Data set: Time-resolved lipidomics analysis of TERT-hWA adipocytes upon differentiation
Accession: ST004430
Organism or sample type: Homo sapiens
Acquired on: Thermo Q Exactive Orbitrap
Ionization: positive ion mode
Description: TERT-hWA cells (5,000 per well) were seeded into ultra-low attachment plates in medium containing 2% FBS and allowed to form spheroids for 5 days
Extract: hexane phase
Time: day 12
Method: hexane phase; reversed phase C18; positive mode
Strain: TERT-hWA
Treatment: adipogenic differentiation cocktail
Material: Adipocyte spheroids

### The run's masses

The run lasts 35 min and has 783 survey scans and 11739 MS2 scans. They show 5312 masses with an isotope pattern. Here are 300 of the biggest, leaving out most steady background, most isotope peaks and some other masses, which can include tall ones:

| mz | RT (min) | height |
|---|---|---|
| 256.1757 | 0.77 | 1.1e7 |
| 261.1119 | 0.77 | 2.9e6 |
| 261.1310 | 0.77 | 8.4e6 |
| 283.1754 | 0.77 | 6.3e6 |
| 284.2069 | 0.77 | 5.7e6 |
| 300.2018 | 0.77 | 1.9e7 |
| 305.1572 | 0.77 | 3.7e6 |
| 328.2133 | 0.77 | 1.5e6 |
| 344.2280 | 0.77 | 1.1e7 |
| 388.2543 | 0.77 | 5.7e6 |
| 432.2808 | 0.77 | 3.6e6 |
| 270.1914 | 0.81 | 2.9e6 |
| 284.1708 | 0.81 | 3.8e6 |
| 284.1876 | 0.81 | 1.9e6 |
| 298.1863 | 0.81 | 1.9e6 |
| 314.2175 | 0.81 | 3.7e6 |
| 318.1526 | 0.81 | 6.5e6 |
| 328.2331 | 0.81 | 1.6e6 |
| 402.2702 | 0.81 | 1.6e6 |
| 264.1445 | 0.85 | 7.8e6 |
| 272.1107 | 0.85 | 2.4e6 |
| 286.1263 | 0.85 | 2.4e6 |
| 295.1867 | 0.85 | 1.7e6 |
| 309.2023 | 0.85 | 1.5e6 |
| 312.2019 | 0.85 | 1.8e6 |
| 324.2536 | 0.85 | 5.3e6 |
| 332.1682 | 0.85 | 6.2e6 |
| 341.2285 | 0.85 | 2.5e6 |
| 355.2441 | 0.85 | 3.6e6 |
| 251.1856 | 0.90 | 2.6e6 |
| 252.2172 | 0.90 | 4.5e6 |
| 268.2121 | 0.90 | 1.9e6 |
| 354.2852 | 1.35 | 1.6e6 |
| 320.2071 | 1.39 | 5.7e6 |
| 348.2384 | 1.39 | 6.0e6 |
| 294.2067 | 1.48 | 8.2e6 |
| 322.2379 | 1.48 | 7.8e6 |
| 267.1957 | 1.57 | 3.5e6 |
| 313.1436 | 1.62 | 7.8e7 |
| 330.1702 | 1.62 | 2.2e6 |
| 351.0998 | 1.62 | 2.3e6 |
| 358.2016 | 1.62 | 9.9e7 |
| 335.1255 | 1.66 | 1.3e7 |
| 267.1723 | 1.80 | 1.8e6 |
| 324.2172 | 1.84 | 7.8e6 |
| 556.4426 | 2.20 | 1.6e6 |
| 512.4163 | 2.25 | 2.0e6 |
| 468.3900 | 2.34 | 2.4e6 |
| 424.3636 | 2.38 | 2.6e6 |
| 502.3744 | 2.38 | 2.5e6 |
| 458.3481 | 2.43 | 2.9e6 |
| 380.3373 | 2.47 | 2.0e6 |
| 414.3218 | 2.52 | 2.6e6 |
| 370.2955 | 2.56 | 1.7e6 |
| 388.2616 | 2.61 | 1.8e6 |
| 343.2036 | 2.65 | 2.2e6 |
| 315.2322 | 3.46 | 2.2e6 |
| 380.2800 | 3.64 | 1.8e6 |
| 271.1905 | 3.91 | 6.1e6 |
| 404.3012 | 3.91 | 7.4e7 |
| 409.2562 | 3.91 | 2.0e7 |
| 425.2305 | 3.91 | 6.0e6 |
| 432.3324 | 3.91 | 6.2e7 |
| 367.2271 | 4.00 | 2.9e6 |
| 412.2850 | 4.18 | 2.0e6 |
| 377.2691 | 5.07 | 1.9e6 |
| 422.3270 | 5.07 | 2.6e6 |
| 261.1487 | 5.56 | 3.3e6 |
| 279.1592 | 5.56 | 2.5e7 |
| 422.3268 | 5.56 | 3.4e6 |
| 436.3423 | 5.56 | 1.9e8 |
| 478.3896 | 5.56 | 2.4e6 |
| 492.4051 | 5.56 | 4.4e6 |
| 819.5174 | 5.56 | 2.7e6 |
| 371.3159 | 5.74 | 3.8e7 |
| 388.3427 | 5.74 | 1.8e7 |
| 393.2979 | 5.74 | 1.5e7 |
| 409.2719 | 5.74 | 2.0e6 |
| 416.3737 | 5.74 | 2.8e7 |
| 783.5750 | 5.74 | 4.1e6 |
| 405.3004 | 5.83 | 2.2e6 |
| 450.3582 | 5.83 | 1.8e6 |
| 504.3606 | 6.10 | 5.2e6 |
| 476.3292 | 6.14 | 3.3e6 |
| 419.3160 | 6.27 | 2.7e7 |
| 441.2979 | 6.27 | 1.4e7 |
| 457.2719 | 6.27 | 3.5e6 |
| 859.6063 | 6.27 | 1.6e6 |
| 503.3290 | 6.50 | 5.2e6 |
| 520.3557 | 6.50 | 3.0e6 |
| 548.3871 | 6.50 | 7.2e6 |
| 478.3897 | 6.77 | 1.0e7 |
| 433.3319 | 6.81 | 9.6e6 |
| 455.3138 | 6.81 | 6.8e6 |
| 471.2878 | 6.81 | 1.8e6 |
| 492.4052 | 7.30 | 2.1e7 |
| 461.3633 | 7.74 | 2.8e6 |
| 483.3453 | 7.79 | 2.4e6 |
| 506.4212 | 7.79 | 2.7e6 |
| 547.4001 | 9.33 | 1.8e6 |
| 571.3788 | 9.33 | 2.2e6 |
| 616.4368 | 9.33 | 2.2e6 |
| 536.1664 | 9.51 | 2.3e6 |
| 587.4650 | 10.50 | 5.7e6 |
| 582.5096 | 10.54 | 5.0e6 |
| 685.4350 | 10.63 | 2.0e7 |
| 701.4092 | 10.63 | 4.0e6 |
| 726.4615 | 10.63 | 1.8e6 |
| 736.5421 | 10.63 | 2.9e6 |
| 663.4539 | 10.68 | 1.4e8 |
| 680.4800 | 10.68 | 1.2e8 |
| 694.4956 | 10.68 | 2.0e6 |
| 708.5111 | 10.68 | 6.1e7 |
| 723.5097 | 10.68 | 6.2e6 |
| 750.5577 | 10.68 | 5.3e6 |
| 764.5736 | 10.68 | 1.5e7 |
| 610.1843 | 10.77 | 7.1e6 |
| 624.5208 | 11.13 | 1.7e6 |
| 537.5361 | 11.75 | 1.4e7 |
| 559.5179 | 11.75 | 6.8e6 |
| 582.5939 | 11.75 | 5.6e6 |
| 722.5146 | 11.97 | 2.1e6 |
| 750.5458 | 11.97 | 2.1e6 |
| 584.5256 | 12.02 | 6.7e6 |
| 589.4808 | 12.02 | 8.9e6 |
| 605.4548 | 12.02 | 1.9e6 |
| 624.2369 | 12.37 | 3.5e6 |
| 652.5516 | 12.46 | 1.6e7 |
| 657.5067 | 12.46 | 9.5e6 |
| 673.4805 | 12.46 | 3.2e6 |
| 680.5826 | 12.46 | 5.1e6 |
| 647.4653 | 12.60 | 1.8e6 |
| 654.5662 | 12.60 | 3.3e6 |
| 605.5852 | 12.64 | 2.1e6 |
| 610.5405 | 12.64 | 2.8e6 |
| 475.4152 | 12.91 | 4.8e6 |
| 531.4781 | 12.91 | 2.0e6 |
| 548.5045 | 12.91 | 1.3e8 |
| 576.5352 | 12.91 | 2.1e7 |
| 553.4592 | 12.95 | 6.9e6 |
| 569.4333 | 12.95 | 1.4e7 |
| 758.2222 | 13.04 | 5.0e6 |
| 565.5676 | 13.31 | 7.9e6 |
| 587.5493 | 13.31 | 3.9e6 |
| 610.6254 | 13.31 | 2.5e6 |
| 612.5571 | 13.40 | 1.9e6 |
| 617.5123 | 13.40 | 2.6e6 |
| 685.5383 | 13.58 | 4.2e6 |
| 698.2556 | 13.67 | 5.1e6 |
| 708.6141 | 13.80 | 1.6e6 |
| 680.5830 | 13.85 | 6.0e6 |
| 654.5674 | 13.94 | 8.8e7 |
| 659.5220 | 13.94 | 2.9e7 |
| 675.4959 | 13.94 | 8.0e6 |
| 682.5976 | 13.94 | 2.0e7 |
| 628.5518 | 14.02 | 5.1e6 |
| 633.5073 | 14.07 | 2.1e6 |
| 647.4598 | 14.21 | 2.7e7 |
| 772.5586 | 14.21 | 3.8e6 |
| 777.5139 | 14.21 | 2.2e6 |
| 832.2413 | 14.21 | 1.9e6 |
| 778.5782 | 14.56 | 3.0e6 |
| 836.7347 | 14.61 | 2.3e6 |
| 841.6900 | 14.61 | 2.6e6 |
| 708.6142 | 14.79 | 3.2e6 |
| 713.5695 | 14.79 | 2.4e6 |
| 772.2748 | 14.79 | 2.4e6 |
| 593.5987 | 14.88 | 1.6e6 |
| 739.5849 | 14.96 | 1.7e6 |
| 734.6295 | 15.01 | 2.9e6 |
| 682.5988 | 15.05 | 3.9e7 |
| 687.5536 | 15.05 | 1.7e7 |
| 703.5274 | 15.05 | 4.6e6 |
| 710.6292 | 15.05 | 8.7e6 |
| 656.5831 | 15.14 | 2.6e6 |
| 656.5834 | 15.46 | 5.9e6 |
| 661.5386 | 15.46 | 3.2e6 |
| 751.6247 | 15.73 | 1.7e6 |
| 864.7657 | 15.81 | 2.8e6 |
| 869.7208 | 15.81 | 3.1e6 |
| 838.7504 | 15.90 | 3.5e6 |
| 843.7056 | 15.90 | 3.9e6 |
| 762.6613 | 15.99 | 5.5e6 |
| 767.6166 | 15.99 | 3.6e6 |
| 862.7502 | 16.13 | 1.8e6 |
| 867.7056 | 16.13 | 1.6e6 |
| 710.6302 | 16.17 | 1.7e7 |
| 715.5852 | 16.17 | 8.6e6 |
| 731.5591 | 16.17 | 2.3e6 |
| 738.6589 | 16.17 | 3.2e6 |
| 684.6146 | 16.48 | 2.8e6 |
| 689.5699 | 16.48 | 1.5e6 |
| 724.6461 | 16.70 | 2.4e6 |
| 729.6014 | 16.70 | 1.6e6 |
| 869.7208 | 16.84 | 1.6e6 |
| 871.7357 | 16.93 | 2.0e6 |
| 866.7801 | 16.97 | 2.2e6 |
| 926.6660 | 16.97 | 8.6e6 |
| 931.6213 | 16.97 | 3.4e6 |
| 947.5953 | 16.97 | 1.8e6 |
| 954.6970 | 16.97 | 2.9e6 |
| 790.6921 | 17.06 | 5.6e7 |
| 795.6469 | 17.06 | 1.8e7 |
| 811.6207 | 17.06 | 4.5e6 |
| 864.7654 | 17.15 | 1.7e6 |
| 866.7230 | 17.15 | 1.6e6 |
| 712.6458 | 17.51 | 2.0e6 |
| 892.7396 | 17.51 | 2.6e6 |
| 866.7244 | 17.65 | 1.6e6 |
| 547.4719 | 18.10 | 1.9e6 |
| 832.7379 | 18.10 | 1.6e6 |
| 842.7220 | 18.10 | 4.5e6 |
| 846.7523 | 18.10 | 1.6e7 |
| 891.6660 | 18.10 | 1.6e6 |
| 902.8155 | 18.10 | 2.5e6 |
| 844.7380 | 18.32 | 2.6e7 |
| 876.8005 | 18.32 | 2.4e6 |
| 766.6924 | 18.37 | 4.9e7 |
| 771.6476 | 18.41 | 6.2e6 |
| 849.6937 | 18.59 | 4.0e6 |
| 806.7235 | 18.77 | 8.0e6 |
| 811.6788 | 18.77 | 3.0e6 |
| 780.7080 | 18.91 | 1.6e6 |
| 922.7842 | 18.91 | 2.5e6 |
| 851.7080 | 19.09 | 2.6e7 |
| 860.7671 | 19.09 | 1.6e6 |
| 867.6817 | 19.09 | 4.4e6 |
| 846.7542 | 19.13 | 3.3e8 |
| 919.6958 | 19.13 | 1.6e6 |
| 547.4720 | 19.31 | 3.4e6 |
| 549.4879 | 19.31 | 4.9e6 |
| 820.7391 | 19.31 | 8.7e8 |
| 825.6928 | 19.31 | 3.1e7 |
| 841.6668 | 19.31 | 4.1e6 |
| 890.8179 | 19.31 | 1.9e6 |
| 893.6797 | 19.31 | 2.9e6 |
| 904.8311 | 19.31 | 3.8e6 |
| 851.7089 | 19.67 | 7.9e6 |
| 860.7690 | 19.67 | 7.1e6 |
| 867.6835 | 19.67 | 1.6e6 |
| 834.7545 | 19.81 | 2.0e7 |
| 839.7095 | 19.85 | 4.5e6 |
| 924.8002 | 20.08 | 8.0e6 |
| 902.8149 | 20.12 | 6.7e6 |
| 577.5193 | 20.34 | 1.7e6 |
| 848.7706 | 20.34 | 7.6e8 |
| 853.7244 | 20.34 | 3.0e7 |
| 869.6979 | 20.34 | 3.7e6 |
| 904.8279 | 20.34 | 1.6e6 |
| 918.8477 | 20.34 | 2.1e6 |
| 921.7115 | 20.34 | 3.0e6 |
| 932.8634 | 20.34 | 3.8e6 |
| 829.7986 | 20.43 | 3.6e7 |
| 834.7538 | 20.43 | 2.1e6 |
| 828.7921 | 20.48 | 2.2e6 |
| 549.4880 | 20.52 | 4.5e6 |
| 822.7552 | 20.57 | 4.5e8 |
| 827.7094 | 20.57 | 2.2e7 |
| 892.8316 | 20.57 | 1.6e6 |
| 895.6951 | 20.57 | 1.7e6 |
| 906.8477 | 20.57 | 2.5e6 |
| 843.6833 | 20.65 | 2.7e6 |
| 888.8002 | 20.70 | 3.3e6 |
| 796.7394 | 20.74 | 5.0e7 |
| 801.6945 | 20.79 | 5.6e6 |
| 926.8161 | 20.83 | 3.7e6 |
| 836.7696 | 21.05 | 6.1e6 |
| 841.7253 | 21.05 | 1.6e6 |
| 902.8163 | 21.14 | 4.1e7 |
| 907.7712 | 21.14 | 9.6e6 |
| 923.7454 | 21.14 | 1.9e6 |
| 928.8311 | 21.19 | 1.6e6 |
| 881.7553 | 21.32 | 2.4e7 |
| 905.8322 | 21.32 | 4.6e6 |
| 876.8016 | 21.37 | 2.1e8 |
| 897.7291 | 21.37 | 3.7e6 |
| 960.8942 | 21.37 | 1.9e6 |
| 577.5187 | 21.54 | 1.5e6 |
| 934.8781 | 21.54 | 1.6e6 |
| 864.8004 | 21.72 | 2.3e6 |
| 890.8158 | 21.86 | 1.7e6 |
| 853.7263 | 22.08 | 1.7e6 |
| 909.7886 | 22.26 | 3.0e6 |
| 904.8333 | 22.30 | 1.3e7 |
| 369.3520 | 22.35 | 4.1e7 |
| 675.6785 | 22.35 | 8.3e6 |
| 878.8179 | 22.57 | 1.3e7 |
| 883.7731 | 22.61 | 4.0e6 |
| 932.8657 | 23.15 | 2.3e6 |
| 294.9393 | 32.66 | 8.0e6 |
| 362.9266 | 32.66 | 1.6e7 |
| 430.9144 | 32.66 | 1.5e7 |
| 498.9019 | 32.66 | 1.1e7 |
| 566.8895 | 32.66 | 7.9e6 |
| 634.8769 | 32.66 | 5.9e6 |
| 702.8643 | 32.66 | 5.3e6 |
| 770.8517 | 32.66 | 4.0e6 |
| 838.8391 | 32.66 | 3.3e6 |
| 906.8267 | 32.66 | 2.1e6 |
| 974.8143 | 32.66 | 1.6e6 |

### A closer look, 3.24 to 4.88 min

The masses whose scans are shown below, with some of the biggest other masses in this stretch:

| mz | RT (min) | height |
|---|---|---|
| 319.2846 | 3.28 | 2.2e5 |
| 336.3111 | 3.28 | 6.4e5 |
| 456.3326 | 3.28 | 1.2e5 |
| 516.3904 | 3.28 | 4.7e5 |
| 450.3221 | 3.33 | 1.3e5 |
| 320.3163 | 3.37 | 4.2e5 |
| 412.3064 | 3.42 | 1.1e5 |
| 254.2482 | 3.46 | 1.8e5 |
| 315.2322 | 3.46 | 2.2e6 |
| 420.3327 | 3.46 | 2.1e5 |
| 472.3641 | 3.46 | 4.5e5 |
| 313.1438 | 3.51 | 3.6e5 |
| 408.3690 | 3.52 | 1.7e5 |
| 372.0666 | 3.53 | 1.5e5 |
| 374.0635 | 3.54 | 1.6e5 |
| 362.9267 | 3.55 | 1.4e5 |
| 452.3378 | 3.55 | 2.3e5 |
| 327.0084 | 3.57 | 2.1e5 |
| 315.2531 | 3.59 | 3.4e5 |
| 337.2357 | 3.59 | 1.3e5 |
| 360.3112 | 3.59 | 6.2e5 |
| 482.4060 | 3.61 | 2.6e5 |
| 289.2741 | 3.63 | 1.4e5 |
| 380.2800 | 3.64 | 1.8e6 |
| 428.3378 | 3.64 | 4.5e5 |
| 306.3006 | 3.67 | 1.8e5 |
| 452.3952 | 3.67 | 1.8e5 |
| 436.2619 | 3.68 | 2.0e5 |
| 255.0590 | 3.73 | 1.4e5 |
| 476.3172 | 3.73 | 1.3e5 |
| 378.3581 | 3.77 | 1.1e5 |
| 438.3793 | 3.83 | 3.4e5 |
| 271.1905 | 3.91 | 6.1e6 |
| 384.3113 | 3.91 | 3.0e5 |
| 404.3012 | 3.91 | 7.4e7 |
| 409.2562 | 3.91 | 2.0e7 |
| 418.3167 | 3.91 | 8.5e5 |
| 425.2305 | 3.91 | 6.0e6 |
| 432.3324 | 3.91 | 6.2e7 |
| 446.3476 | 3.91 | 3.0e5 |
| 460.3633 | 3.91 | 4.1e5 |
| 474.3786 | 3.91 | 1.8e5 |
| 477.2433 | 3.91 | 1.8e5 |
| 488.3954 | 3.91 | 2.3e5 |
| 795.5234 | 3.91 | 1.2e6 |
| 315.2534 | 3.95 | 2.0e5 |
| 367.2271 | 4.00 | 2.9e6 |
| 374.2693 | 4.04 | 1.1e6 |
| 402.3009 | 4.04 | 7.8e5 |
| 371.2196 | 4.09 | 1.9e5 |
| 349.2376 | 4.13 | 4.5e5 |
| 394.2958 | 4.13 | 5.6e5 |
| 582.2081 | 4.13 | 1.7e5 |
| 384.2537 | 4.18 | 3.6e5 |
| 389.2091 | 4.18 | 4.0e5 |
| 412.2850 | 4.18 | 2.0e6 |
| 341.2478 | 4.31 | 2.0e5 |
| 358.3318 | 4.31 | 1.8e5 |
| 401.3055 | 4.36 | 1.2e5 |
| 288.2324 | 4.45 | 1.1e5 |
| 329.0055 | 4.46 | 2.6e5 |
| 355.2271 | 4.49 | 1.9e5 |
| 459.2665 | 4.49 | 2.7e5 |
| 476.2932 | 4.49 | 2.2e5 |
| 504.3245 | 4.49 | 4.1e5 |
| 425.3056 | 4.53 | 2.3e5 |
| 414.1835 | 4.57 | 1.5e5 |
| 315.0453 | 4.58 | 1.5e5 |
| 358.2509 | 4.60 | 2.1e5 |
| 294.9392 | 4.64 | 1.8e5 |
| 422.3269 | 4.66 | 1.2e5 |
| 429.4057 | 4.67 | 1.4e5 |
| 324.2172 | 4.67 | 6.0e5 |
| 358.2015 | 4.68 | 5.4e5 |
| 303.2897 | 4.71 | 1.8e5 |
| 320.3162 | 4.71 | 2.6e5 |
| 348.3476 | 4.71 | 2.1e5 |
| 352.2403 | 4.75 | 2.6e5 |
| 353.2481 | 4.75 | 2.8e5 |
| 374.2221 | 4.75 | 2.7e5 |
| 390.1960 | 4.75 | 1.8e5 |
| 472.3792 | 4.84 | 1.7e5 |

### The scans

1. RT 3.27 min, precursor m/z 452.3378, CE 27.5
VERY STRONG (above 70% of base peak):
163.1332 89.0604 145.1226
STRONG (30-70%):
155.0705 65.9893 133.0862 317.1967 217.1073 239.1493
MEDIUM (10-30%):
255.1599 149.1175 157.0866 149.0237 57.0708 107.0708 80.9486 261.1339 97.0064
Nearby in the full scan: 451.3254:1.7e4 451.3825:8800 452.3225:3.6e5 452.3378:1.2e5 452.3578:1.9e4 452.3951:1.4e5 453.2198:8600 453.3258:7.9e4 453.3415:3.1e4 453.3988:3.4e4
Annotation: Ion formula probably C26H46NO5+. This spectrum alone may not be enough to confirm it. Estimated probability 0.61. The spectrum may be mixed.
Candidates for C26H42O5 [M+NH4]+, with the chance of each:
CC(C)C1=CC2=C(CC1)C1(C)CCCC(C)(C(=O)OCCOCCOCCO)C1CC2, p=0.21
C=CC1(C)CCC2C(=CCC3C(C)(C(=O)OCCOCCOCCO)CCCC23C)C1, p=0.09
none of these, p=0.70
Peaks:
57.0708 = C4H9+
107.0708 = C4H11O3+
145.1226 = C8H17O2+
149.0237 = C8H5O3+
149.1175 = C7H17O3+
155.0705 = C8H11O3+
157.0866 = C8H13O3+
163.1332 = C8H19O3+
217.1073 = C10H17O5+
255.1599 = C14H23O4+

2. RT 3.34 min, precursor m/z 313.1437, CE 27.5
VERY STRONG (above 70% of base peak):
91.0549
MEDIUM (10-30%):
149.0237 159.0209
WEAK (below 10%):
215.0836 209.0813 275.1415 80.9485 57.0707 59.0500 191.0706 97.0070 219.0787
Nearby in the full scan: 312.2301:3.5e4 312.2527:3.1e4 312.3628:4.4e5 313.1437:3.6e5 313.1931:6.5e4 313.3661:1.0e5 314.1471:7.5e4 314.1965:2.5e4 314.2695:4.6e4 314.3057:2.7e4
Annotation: Likely Benzyl butyl phthalate, CCCCOC(=O)c1ccccc1C(=O)OCc1ccccc1 or a close isomer (C19H20O4, [M+H]+). Estimated probability 0.83. Likely class: Benzene and substituted derivatives.
Peaks:
57.0707 = C4H9+
91.0549 = C7H7+
149.0237 = C8H5O3+
209.0813 = C11H13O4+

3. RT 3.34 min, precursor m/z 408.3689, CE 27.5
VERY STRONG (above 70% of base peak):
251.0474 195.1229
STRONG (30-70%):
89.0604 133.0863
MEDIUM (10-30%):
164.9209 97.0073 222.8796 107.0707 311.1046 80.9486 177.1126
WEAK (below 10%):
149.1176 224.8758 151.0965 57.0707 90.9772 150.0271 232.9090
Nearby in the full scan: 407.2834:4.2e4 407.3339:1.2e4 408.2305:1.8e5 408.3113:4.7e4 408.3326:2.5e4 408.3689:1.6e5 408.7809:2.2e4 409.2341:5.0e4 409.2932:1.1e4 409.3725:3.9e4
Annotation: Ion formula probably C22H50NO5+. Estimated probability 0.64. The spectrum may be mixed.
Candidates for C22H46O5 [M+NH4]+, with the chance of each:
2-[2-[2-(2-tetradecoxyethoxy)ethoxy]ethoxy]ethanol, CCCCCCCCCCCCCCOCCOCCOCCOCCO, p=0.39
CCCCCCCCCCCCC(C)OCCOCCOCCOCCO (in silico), p=0.03
none of these, p=0.58
Peaks:
57.0707 = C4H9+
107.0707 = C4H11O3+
149.1176 = C7H17O3+
151.0965 = C6H15O4+
195.1229 = C8H19O5+

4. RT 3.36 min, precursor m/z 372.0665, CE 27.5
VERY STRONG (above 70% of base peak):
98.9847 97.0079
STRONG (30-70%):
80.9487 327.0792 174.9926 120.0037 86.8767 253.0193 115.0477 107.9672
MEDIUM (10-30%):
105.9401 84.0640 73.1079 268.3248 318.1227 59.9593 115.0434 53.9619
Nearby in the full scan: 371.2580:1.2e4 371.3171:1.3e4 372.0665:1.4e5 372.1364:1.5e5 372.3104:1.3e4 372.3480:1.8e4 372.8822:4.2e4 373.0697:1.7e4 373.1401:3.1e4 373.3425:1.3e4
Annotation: Reads as inorganic or metal-containing ion. This scan alone may not settle the call. Estimated probability 0.78. The spectrum may be mixed.

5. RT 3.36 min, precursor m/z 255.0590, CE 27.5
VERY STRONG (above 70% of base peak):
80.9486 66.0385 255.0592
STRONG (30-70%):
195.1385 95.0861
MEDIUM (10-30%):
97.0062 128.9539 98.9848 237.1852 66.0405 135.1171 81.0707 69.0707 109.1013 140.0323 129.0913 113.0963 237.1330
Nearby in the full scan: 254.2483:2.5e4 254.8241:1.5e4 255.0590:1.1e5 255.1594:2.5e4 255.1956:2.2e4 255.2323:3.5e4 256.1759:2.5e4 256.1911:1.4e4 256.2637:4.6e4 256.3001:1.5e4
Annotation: No confident match or formula. The spectrum may be mixed.

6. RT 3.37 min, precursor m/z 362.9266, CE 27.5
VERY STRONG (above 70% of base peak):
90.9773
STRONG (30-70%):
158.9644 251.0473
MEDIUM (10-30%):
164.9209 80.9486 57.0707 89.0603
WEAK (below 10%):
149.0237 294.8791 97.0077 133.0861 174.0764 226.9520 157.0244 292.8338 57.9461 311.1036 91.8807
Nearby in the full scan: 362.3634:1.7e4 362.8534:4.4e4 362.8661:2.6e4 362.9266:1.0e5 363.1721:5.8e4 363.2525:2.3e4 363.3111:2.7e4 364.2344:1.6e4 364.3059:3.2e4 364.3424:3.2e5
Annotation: Reads as salt cluster ion. Estimated probability 0.94. The spectrum may be mixed.

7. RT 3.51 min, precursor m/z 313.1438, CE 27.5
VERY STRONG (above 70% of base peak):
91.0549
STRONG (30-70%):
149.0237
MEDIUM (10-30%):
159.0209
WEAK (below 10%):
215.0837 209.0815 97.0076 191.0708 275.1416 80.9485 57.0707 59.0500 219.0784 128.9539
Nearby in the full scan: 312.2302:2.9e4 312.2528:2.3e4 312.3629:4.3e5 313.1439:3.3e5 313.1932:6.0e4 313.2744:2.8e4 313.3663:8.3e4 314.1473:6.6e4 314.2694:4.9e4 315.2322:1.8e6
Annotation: Likely Benzyl butyl phthalate, CCCCOC(=O)c1ccccc1C(=O)OCc1ccccc1 or a close isomer (C19H20O4, [M+H]+). Estimated probability 0.83.
Peaks:
91.0549 = C7H7+
149.0237 = C8H5O3+
191.0708 = C11H11O3+
209.0815 = C11H13O4+

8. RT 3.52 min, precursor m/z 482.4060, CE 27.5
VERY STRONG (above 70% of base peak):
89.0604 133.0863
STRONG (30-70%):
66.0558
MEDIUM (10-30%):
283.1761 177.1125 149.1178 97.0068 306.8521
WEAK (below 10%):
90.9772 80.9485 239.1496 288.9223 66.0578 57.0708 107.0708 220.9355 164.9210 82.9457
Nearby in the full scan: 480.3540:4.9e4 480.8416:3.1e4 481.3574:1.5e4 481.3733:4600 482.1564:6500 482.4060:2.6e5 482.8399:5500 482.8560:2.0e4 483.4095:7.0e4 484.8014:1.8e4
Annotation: Likely formula C25H52O7 ([M+NH4]+, ion C25H56NO7+). Estimated probability 0.87.
Candidates for C25H52O7 [M+NH4]+, with the chance of each:
CCCCCCCCCCCCCOCCOCCOCCOCCOCCOCCO, p=0.27
CCCCCCCCCCCC(C)OCCOCCOCCOCCOCCOCCO (in silico), p=0.08
none of these, p=0.65
Peaks:
57.0708 = C4H9+
107.0708 = C4H11O3+
149.1178 = C7H17O3+
239.1496 = C10H23O6+
283.1761 = C12H27O7+

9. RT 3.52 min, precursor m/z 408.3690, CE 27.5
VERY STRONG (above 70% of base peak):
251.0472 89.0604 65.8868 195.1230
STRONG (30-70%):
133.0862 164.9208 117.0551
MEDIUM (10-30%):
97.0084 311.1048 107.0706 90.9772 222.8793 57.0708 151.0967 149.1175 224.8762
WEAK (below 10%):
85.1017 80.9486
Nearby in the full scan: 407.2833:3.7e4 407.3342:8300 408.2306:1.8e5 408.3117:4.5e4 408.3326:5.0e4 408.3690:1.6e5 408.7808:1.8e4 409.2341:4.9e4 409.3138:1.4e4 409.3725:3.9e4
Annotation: Ion formula probably C22H50NO5+. Estimated probability 0.64. The spectrum may be mixed.
Candidates for C22H46O5 [M+NH4]+, with the chance of each:
2-[2-[2-(2-tetradecoxyethoxy)ethoxy]ethoxy]ethanol, CCCCCCCCCCCCCCOCCOCCOCCOCCO, p=0.39
CCCCCCCCCCCCC(C)OCCOCCOCCOCCO (in silico), p=0.03
none of these, p=0.58
Peaks:
57.0708 = C4H9+
85.1017 = C6H13+
107.0706 = C4H11O3+
117.0551 = C5H9O3+
149.1175 = C7H17O3+
151.0967 = C6H15O4+
195.1230 = C8H19O5+

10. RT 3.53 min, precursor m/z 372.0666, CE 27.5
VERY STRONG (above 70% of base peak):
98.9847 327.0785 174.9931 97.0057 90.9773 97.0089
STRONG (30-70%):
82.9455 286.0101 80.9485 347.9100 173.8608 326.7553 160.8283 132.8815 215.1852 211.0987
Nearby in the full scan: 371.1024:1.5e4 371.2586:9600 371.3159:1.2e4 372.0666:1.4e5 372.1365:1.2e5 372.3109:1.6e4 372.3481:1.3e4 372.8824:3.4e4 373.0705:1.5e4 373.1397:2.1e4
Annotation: Reads as inorganic or metal-containing ion. This scan alone may not settle the call. Estimated probability 0.78. The spectrum may be mixed.

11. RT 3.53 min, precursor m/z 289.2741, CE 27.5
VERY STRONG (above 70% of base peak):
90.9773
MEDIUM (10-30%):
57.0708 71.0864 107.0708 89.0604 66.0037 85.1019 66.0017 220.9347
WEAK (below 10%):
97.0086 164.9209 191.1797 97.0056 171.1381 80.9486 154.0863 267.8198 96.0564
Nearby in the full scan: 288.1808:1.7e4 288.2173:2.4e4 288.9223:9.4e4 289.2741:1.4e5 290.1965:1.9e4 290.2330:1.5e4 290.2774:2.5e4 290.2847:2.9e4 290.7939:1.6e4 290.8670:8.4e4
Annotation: Ion formula probably C17H37O3+. This scan alone may not settle the call. Much of the strong signal is not assigned to this ion. The spectrum may be mixed.

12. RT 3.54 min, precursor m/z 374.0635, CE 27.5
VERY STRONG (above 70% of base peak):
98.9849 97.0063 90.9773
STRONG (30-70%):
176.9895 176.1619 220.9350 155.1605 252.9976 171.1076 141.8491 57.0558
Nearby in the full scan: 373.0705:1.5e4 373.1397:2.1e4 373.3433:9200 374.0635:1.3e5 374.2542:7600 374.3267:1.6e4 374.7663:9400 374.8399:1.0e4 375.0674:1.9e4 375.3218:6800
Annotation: Reads as inorganic or metal-containing ion. This scan alone may not settle the call. Estimated probability 0.78.

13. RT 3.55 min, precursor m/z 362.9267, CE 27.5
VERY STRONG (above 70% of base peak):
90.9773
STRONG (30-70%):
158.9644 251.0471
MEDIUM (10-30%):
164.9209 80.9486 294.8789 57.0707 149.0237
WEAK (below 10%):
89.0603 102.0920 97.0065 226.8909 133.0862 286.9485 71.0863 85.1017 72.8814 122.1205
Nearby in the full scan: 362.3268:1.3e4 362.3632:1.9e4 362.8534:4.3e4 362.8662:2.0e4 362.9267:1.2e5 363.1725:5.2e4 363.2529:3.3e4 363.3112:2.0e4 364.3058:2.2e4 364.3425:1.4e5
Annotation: Reads as salt cluster ion. Estimated probability 0.94. The spectrum may be mixed.

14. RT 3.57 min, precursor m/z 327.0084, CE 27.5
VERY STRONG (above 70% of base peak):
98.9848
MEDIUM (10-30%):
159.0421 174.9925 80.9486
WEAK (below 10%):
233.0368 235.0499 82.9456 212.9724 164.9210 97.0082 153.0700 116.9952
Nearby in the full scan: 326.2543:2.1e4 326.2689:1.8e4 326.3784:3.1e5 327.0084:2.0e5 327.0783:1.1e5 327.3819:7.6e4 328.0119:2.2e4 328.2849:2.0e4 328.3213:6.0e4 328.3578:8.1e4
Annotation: Ion formula probably C9H19Cl3O4P+. The spectrum may be mixed.

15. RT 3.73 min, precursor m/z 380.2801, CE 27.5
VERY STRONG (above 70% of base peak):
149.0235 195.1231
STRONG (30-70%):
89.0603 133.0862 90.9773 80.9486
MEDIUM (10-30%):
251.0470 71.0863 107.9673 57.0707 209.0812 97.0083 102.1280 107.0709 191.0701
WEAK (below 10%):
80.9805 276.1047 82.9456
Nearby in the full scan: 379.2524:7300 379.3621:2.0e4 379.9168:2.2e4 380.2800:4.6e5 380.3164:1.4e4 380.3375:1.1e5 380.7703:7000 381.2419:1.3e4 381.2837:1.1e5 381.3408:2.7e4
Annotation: Likely formula C22H34O4 ([M+NH4]+, ion C22H38NO4+). Estimated probability 0.84.
Peaks:
57.0707 = C4H9+
71.0863 = C5H11+
107.0709 = C4H11O3+
149.0235 = C8H5O3+
209.0812 = C11H13O4+

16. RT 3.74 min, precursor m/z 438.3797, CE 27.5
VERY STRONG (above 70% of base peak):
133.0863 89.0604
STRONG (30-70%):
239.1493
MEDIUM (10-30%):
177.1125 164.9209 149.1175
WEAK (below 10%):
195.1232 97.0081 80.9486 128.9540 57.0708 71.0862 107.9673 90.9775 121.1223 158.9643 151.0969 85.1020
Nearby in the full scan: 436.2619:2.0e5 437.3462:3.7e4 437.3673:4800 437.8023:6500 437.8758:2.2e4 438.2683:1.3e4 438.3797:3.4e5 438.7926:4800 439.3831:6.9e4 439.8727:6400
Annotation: Likely formula C23H48O6 ([M+NH4]+, ion C23H52NO6+). Estimated probability 0.87.
Candidates for C23H48O6 [M+NH4]+, with the chance of each:
2-[2-[2-[2-(2-tridecoxyethoxy)ethoxy]ethoxy]ethoxy]ethanol, CCCCCCCCCCCCCOCCOCCOCCOCCOCCO, p=0.13
CCCCCCCCCCCC(C)OCCOCCOCCOCCOCCO (in silico), p=0.08
CCCCCCCC(CCCCC)OCCOCCOCCOCCOCCO, p=0.03
none of these, p=0.76
Peaks:
57.0708 = C4H9+
71.0862 = C5H11+
85.1020 = C6H13+
149.1175 = C7H17O3+
151.0969 = C6H15O4+
195.1232 = C8H19O5+
239.1493 = C10H23O6+

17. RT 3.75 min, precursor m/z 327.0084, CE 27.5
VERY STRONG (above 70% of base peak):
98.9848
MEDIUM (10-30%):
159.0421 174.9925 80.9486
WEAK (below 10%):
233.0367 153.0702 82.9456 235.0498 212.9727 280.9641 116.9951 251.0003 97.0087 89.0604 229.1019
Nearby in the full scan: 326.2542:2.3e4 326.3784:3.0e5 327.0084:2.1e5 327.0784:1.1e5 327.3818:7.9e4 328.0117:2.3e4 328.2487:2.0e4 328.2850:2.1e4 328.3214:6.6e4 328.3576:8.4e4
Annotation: Ion formula probably C9H19Cl3O4P+. The spectrum may be mixed.

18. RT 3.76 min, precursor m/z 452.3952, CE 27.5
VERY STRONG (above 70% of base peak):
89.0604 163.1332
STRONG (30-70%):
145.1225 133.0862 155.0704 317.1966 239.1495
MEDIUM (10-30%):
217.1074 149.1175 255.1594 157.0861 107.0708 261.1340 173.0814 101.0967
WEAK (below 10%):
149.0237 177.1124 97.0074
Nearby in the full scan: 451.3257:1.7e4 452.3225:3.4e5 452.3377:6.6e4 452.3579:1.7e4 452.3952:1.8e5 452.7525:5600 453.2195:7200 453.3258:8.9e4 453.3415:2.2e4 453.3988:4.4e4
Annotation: Likely formula C24H50O6 ([M+NH4]+, ion C24H54NO6+). Estimated probability 0.79. The spectrum may be mixed.
Candidates for C24H50O6 [M+NH4]+, with the chance of each:
CCCCCCCCCCCCCCOCCOCCOCCOCCOCCO, p=0.19
CCCCCCCCCCOCCOCCOCCOCCOCCOCCCC, p=0.09
none of these, p=0.72
Peaks:
101.0967 = C6H13O+
107.0708 = C4H11O3+
145.1225 = C8H17O2+
149.1175 = C7H17O3+
155.0704 = C8H11O3+
157.0861 = C8H13O3+
163.1332 = C8H19O3+
173.0814 = C8H13O4+
239.1495 = C10H23O6+

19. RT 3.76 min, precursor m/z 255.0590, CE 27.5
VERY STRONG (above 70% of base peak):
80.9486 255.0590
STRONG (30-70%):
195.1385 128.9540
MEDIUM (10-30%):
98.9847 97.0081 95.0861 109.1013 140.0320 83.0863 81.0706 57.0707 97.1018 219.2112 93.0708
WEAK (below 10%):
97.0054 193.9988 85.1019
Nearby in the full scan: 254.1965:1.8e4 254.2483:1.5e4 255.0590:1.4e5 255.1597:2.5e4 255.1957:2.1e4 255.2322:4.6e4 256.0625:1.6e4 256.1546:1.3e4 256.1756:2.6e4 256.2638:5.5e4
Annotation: Not annotated.

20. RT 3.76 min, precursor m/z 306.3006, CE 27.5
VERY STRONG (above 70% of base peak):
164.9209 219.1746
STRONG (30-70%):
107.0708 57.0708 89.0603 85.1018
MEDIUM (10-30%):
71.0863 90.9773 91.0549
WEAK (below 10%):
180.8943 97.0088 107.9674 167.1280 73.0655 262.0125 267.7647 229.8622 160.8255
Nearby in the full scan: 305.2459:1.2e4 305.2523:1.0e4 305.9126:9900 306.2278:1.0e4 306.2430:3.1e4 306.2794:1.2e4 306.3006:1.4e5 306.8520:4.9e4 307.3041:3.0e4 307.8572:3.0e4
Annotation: Likely formula C17H36O3 ([M+NH4]+, ion C17H40NO3+). Much of the strong signal is not assigned to this ion.

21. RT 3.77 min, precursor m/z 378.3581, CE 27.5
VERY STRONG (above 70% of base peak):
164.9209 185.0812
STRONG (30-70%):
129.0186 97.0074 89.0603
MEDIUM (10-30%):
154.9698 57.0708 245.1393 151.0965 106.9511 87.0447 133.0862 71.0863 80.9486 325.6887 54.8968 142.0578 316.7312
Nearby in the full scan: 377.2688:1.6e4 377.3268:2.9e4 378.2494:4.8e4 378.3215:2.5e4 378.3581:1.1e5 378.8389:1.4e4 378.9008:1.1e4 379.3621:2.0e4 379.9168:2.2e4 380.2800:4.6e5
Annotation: Ion formula probably C21H48NO4+. The spectrum may be mixed.

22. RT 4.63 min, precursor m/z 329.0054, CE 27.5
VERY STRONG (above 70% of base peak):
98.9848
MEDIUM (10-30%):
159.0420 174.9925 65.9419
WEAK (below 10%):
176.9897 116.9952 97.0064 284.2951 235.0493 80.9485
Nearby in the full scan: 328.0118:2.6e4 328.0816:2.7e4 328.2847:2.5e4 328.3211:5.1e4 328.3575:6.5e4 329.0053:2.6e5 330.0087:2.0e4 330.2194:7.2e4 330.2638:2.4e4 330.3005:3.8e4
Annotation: Ion formula probably C9H19Cl3O4P+. The selected precursor is its M+2 isotope peak.

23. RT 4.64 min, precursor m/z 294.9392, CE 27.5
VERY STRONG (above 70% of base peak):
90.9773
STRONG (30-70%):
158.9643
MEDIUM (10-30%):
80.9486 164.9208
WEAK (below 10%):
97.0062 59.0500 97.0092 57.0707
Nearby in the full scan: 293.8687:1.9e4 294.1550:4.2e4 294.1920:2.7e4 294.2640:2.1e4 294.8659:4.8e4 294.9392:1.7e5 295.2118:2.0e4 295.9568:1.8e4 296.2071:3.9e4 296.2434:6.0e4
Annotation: Reads as salt cluster ion. Estimated probability 0.80.

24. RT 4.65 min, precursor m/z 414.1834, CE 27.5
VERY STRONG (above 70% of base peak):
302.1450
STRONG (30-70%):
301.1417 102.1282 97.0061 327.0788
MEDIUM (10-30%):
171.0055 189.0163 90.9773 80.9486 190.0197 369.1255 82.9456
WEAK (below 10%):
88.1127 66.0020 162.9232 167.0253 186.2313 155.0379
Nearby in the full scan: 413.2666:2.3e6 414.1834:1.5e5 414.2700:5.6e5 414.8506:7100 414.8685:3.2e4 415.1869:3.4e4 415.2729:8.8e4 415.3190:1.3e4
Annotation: By mass alone: 102.1282 C6H16N+, 88.1127 C5H14N+. The spectrum may be mixed.

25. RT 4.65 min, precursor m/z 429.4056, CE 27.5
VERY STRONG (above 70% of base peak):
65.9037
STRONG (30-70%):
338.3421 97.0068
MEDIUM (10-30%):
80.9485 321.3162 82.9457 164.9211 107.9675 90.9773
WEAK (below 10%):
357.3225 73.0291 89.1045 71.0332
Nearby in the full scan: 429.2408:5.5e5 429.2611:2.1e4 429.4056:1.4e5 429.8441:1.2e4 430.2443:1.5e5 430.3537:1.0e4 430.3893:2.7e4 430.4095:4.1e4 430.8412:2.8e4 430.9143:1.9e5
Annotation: Neutral losses: C3H9NO2 to 338.3421. By mass alone: 73.0291 C3H5O2+. The spectrum may be mixed.

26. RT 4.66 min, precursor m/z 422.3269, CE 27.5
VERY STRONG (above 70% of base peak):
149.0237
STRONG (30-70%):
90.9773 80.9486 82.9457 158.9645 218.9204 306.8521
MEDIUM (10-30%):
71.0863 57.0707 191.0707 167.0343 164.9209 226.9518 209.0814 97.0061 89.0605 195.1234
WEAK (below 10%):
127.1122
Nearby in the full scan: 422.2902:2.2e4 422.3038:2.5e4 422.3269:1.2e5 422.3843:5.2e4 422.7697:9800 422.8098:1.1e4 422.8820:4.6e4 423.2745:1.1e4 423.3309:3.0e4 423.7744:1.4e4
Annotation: Likely formula C25H40O4 ([M+NH4]+, ion C25H44NO4+). Much of the strong signal is not assigned to this ion. The spectrum may be mixed.

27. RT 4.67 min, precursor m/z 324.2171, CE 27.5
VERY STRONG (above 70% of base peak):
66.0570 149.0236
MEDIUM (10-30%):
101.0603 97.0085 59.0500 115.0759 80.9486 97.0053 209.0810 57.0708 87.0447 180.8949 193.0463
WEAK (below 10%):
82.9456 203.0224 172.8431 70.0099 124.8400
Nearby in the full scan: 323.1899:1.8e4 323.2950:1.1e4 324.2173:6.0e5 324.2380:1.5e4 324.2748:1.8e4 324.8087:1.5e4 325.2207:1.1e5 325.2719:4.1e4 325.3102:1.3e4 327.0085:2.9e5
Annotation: Ion formula probably C18H30NO4+. Estimated probability 0.84.
Candidates for C18H26O4 [M+NH4]+, with the chance of each:
4-O-heptyl 1-O-propyl benzene-1,4-dicarboxylate, CCCCCCCOC(=O)c1ccc(C(=O)OCCC)cc1, p=0.07
CCCOC(=O)c1ccccc1C(=O)OC(C(C)C)C(C)C, p=0.04
none of these, p=0.89
Peaks:
57.0708 = C4H9+
59.0500 = C3H7O+
87.0447 = C4H7O2+
101.0603 = C5H9O2+
115.0759 = C6H11O2+
149.0236 = C8H5O3+
209.0810 = C11H13O4+

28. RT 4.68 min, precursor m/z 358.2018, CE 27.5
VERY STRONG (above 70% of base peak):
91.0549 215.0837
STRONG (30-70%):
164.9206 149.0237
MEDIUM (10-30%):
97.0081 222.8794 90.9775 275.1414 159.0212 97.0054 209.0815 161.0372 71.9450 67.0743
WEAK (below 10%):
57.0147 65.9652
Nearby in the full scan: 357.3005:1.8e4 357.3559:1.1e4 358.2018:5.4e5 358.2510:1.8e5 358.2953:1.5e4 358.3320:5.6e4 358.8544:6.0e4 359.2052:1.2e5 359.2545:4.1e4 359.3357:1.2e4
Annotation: Ion formula probably C21H28NO4+. This spectrum alone may not be enough to confirm it. Much of the strong signal is not assigned to this ion.

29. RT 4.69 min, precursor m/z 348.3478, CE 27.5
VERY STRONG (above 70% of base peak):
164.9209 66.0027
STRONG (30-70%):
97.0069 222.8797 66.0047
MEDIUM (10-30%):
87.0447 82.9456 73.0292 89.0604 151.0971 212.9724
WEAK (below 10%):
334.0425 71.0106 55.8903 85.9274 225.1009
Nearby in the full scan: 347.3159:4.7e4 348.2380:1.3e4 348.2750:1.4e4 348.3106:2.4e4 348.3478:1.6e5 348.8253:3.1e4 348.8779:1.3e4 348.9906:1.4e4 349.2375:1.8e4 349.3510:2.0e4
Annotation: By mass alone: 89.0604 C4H9O2+, 87.0447 C4H7O2+, 73.0292 C3H5O2+.

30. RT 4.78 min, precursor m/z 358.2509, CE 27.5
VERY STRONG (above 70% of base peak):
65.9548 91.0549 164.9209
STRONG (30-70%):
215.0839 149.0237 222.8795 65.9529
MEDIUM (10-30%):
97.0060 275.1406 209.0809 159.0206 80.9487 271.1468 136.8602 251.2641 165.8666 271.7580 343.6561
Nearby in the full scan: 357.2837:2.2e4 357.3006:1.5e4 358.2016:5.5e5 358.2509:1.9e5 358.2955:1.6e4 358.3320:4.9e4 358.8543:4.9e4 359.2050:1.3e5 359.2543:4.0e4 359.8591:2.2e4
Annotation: By mass alone: 91.0549 C7H7+. The spectrum may be mixed.

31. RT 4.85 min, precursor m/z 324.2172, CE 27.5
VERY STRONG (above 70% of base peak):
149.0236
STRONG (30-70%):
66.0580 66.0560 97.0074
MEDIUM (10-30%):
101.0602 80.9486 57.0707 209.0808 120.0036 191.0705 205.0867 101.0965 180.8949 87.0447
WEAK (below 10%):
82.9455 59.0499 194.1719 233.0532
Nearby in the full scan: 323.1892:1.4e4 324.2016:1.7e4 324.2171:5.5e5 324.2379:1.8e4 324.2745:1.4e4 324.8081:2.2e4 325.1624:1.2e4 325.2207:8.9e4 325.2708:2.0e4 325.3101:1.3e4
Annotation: Ion formula probably C18H30NO4+.

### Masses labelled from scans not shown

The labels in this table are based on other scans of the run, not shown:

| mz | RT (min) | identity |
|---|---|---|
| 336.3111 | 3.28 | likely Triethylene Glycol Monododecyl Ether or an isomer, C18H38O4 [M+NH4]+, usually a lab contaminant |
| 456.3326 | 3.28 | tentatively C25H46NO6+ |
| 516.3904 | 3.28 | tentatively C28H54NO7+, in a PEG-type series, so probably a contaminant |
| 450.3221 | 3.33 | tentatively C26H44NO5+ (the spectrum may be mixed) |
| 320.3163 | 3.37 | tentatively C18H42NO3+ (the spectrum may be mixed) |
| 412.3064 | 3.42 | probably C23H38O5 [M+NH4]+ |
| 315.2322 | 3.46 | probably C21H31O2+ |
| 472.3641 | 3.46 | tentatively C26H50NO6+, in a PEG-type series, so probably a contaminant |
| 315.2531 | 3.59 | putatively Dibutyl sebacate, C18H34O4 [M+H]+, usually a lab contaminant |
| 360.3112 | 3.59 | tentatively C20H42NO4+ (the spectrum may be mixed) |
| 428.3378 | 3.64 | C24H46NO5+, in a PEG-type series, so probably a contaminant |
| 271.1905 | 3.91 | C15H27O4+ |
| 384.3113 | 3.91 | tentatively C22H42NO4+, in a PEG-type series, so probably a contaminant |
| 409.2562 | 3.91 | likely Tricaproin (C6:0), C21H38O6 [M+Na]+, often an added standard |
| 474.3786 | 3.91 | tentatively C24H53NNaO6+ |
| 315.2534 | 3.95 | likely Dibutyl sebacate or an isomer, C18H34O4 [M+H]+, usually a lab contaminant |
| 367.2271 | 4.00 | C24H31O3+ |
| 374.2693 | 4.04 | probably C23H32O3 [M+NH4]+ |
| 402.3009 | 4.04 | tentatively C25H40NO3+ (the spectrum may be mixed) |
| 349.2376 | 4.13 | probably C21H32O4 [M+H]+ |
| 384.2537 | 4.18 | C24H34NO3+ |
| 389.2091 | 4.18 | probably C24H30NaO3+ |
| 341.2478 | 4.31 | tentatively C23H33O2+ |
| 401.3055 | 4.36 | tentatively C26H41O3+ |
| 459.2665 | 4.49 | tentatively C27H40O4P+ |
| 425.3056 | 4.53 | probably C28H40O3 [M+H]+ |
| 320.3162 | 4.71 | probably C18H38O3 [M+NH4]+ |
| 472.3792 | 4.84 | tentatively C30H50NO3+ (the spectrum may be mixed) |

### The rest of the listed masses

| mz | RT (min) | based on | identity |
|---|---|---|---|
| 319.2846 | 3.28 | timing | probably [M+H]+ of the molecule that gives 336.3111 (likely Triethylene Glycol Monododecyl Ether or an isomer), usually a lab contaminant |
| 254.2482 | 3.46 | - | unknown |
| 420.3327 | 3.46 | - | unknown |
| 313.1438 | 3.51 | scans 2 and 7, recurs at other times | likely Benzyl butyl phthalate or an isomer, C19H20O4 [M+H]+, usually a lab contaminant (perhaps background, or a peak's tail) |
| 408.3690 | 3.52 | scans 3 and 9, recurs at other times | tentatively C22H50NO5+ (the spectrum may be mixed) (perhaps background, or a peak's tail) |
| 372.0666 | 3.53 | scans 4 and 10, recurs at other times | probably an inorganic or metal-containing ion (perhaps background, or a peak's tail) |
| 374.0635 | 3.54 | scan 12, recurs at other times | probably an inorganic or metal-containing ion (perhaps background, or a peak's tail) |
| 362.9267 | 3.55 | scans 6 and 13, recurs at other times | probably a salt cluster ion (perhaps background, or a peak's tail) |
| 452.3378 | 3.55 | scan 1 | tentatively C26H46NO5+ (the spectrum may be mixed) |
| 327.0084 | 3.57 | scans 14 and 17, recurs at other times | tentatively C9H19Cl3O4P+ (the spectrum may be mixed) (perhaps background, or a peak's tail) |
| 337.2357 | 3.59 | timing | probably [M+Na]+ of the molecule that gives 315.2531 (putatively Dibutyl sebacate), usually a lab contaminant |
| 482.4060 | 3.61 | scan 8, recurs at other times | probably C25H52O7 [M+NH4]+ (perhaps background, or a peak's tail) |
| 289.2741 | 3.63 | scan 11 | tentatively C17H37O3+ (the spectrum may be mixed) |
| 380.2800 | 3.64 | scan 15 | probably C22H34O4 [M+NH4]+ |
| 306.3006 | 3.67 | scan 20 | probably C17H36O3 [M+NH4]+ (the spectrum may be mixed) |
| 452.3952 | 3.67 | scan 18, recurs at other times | probably C24H50O6 [M+NH4]+ (the spectrum may be mixed) (perhaps background, or a peak's tail) |
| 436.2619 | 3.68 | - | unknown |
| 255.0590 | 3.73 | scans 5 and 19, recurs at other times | unknown (perhaps background, or a peak's tail) |
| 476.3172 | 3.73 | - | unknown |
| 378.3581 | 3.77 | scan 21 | tentatively C21H48NO4+ (the spectrum may be mixed) |
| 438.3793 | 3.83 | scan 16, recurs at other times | probably C23H48O6 [M+NH4]+ (perhaps background, or a peak's tail) |
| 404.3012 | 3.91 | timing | probably [M+NH4]+ of the molecule that gives 409.2562 (likely Tricaproin (C6:0)), often an added standard |
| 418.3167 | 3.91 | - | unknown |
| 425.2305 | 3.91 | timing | probably [M+K]+ of the molecule that gives 409.2562 (likely Tricaproin (C6:0)), often an added standard |
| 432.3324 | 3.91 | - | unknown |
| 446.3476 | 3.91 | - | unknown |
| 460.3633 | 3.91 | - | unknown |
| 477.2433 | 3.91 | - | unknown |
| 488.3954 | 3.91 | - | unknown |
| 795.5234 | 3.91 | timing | probably [2M+Na]+ of the molecule that gives 409.2562 (likely Tricaproin (C6:0)), often an added standard |
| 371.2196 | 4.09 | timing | probably [M+Na]+ of the molecule that gives 349.2376 (C21H32O4) |
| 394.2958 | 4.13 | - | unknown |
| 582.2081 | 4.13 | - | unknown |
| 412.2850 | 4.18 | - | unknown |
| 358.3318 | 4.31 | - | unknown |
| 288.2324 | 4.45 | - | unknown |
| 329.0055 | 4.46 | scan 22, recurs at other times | perhaps an isotope peak of C9H19Cl3O4P+ (perhaps background, or a peak's tail) |
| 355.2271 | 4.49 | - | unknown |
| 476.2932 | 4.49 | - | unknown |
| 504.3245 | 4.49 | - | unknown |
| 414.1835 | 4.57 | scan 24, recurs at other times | unknown (perhaps background, or a peak's tail) |
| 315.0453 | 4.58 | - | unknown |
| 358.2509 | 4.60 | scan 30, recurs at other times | unknown (perhaps background, or a peak's tail) |
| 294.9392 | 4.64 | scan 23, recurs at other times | probably a salt cluster ion (perhaps background, or a peak's tail) |
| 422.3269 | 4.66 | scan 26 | probably C25H40O4 [M+NH4]+ (the spectrum may be mixed) |
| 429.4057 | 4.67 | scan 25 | unknown |
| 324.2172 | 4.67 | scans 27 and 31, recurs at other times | tentatively C18H30NO4+ (perhaps background, or a peak's tail) |
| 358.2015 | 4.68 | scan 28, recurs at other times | tentatively C21H28NO4+ (the spectrum may be mixed) (perhaps background, or a peak's tail) |
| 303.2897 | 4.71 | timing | probably [M+H]+ of the molecule that gives 320.3162 (C18H38O3) |
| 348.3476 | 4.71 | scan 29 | unknown |
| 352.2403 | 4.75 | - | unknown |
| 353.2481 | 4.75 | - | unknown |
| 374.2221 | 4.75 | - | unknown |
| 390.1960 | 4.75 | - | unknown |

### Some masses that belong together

- At 3.28 min, 2 masses probably come from one molecule, likely Triethylene Glycol Monododecyl Ether or an isomer (C18H38O4), usually a lab contaminant: 336.3111 [M+NH4]+ and 319.2846 [M+H]+.
- At 3.59 min, 2 masses probably come from one molecule, putatively Dibutyl sebacate (C18H34O4), usually a lab contaminant: 315.2531 [M+H]+ and 337.2357 [M+Na]+.
- At 3.91 min, 4 masses probably come from one molecule, likely Tricaproin (C6:0) (C21H38O6), often an added standard: 409.2562 [M+Na]+, 404.3012 [M+NH4]+, 425.2305 [M+K]+ and 795.5234 [2M+Na]+.
- At 4.13 min, 2 masses probably come from one molecule, C21H32O4: 349.2376 [M+H]+ and 371.2196 [M+Na]+.
- At 4.71 min, 2 masses probably come from one molecule, C18H38O3: 320.3162 [M+NH4]+ and 303.2897 [M+H]+.